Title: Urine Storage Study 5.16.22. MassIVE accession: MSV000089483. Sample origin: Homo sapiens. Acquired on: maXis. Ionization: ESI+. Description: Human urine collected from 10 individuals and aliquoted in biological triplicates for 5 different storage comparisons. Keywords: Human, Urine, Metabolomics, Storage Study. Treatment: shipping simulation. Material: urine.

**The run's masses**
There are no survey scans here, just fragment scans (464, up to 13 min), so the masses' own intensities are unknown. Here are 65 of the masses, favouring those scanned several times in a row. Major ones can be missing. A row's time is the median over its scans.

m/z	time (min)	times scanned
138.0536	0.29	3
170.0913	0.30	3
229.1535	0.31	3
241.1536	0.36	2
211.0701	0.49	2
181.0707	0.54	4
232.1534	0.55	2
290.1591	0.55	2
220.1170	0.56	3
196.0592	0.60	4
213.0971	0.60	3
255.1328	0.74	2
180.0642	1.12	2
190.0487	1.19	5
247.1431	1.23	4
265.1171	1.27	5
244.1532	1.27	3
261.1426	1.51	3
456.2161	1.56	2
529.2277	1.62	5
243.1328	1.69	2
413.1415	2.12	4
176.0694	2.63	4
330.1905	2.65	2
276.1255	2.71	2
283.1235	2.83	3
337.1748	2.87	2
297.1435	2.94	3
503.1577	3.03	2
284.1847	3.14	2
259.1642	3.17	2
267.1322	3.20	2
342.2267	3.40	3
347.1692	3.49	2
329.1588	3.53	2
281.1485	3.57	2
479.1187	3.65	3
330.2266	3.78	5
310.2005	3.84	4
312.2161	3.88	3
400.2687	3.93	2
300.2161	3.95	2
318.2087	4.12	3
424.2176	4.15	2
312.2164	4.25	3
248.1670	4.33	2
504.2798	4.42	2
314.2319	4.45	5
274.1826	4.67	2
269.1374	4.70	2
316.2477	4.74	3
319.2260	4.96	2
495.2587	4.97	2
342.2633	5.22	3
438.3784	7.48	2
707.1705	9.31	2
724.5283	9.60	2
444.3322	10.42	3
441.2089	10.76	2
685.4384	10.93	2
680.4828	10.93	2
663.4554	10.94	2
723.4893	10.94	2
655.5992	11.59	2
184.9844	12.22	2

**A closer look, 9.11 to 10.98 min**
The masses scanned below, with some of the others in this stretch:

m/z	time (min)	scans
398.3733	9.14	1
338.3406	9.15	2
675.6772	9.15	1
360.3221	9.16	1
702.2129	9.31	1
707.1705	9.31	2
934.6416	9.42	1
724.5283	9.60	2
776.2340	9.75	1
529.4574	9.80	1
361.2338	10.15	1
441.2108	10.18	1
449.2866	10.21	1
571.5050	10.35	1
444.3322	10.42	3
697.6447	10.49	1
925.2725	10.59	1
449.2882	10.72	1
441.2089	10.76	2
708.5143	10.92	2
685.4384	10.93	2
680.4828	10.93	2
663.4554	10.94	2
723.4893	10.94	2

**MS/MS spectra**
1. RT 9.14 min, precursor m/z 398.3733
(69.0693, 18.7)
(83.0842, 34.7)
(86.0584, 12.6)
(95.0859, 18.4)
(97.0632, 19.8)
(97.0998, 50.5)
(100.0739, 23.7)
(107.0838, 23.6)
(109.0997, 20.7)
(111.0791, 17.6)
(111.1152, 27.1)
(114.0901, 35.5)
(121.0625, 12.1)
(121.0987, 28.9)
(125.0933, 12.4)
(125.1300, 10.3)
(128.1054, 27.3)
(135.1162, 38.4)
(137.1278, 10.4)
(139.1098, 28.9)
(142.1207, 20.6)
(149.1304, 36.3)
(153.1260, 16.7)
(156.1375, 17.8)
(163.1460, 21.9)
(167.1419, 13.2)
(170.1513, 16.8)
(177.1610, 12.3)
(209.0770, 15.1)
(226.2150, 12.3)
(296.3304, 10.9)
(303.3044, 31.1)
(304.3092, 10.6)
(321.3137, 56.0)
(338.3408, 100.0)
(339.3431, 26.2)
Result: Small ions: 149.1304 C11H17+, 135.1162 C10H15+, 111.1152 C8H15+, 97.0998 C7H13+, 83.0842 C6H11+.

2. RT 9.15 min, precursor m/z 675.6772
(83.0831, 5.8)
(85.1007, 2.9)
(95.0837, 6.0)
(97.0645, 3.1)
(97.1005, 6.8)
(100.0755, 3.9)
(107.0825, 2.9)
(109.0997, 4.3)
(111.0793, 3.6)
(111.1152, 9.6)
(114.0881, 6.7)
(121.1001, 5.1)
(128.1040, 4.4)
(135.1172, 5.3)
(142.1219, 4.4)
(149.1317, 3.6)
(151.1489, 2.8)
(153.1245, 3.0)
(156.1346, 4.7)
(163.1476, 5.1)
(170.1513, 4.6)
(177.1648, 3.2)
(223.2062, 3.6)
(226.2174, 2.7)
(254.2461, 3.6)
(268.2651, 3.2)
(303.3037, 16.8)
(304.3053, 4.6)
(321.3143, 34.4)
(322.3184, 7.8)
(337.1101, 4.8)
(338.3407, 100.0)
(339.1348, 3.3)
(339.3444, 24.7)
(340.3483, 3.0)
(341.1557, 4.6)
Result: Possibly a dimer of the ion at 338.3407. Small ions: 121.1001 C9H13+, 111.1152 C8H15+, 97.1005 C7H13+.

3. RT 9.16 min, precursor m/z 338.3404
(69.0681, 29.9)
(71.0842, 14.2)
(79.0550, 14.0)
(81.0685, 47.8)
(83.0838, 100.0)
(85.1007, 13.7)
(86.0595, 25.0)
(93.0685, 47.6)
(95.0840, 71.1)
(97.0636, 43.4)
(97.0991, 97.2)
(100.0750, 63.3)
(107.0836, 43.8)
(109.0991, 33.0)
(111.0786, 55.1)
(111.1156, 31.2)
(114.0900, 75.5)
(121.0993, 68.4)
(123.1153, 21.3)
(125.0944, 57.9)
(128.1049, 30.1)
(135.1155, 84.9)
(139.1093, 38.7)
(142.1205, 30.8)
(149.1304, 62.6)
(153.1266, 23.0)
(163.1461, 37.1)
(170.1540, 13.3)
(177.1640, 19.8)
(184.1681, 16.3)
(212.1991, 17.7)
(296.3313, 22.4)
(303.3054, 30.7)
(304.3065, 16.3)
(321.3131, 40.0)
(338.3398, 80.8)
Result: Assigned product ions: 135.1155 C10H15+, 114.0900 C6H12NO+, 83.0838 C6H11+. Ion C22H44NO+, likely [M+H]+ of C22H43NO; structure open. (p = 0.96) Class: Fatty Acyls.

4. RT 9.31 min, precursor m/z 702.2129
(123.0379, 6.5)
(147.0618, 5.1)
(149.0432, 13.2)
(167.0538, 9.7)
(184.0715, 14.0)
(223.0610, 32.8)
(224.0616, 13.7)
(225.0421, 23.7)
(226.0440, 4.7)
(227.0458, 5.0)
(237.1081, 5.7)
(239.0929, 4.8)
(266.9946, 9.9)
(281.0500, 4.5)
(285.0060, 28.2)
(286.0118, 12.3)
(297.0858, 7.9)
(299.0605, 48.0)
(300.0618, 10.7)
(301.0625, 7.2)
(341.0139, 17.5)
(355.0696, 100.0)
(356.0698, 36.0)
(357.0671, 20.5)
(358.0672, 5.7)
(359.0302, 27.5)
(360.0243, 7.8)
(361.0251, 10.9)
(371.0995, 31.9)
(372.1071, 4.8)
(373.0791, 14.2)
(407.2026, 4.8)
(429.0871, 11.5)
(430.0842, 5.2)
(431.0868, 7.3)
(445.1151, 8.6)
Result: Reads as siloxane background ion. (p = 0.95)

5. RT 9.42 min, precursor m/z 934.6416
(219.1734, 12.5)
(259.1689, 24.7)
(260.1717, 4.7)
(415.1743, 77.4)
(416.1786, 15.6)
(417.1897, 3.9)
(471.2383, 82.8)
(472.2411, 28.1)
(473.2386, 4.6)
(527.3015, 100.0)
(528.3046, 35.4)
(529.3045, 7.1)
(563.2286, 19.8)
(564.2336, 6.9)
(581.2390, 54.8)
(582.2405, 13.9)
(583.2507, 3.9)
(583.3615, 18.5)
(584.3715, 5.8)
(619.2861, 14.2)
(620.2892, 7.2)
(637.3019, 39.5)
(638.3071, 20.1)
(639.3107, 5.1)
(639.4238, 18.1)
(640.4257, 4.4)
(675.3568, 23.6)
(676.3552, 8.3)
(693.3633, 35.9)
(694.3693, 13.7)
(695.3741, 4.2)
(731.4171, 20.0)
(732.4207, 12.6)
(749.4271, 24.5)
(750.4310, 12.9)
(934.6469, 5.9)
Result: Ion formula probably C56H88NO10+. This scan alone may not settle the call. (p = 0.80)

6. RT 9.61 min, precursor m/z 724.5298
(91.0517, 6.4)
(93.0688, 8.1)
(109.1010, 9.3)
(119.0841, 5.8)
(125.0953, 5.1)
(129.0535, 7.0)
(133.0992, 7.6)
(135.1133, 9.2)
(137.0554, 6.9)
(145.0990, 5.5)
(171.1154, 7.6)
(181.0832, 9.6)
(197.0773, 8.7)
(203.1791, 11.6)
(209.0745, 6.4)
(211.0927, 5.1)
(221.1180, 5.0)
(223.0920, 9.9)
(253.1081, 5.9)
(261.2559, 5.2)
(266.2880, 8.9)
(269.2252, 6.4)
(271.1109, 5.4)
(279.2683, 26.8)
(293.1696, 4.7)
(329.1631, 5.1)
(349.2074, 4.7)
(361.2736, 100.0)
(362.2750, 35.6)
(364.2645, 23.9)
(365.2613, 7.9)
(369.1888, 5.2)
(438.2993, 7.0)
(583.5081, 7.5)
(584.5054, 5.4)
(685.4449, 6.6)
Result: Ion C41H75NO7P+, likely [M+H]+ of C41H74NO7P; structure open. (p = 0.90) Class: Glycerophospholipids. This scan alone may not settle the call.

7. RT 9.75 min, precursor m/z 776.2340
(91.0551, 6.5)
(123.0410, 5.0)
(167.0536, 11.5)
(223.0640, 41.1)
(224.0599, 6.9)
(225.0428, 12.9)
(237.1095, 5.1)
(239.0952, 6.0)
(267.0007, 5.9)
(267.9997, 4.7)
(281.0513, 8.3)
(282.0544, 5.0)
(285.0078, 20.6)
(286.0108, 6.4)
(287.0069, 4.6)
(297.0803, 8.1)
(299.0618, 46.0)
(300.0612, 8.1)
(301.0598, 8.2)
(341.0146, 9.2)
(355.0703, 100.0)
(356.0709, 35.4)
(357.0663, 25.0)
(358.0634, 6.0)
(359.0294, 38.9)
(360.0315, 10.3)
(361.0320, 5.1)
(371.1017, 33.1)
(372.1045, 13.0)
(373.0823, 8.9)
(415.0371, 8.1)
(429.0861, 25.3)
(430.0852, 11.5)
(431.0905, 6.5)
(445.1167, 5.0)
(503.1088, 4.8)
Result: Reads as siloxane background ion. (p = 0.95)

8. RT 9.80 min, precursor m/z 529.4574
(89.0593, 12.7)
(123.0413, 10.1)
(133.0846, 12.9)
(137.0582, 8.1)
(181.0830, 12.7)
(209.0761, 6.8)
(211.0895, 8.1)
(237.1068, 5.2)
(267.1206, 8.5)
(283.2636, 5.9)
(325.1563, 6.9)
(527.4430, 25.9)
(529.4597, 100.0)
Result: Small ions: 133.0846 C6H13O3+, 89.0593 C4H9O2+.

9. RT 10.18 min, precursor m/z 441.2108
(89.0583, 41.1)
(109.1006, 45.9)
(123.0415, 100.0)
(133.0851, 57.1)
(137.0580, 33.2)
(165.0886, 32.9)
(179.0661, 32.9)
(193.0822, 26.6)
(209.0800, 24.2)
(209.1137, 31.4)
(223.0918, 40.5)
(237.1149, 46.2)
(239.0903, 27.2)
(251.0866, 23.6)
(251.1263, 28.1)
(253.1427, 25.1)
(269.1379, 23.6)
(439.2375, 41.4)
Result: Small ions: 133.0851 C6H13O3+, 109.1006 C8H13+, 89.0583 C4H9O2+.

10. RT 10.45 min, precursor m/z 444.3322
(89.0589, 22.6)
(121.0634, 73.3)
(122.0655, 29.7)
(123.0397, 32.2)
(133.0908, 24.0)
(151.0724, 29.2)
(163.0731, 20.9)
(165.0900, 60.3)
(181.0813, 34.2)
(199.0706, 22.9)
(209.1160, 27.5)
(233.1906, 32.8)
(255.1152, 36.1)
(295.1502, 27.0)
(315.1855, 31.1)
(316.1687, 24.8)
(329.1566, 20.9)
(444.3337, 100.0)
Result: Composition C24H46NO6+; not identified further. This scan alone may not settle the call.

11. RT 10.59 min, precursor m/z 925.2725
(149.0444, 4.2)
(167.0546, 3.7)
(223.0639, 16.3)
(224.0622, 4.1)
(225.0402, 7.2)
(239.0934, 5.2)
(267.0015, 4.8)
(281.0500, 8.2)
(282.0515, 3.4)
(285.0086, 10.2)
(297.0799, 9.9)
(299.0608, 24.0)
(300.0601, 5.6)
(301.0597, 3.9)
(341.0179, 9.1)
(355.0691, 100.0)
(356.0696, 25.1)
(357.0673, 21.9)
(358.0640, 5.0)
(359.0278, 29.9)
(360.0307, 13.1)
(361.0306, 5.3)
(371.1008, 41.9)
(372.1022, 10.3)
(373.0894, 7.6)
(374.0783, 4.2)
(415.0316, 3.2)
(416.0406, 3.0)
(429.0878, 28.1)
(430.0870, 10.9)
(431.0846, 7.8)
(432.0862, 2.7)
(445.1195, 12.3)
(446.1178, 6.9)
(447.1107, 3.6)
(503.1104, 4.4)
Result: Reads as siloxane background ion. (p = 0.95)

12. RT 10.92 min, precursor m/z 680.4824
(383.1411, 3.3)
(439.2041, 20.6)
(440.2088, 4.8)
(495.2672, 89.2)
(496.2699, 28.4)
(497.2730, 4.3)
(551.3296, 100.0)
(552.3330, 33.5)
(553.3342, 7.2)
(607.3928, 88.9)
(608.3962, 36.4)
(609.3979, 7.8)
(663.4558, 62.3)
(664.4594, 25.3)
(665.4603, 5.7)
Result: Assigned product ions: 663.4558 C40H64NaO6+, 607.3928 C36H56NaO6+, 551.3296 C32H48NaO6+, 495.2672 C28H40NaO6+, 439.2041 C24H32NaO6+. Level 4: C40H67NO6 | [M+Na]+.

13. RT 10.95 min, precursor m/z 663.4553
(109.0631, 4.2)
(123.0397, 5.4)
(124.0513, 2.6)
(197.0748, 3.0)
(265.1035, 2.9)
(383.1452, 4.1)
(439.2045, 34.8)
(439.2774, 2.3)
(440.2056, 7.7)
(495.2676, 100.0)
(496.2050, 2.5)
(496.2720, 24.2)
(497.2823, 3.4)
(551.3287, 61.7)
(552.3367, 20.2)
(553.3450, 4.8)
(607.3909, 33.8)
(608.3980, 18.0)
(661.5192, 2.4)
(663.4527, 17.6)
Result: Neutral losses: C4H8 to 607.3909. Ion formula probably C42H64O4P+. Another ion of the same compound would help confirm this.

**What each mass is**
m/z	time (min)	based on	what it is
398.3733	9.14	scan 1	unknown
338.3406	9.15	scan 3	probably C22H43NO [M+H]+
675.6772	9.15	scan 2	unknown
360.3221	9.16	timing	probably [M+Na]+ of the molecule that gives 338.3406 (C22H43NO)
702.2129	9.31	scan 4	probably a siloxane background ion
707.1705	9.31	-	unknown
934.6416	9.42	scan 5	tentatively C56H88NO10+
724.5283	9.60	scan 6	probably C41H74NO7P [M+H]+
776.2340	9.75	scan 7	probably a siloxane background ion
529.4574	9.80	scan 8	unknown
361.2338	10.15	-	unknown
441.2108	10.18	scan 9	unknown
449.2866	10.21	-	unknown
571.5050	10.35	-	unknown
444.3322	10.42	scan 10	probably C24H46NO6+
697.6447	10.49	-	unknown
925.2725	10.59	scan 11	probably a siloxane background ion
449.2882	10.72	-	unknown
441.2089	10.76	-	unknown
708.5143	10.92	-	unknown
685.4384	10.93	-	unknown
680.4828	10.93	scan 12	probably C40H67NO6 [M+Na]+
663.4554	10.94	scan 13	tentatively C42H64O4P+
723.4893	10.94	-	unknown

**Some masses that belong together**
- At 9.15 min, 2 masses probably come from one molecule, C22H43NO: 338.3406 [M+H]+ and 360.3221 [M+Na]+.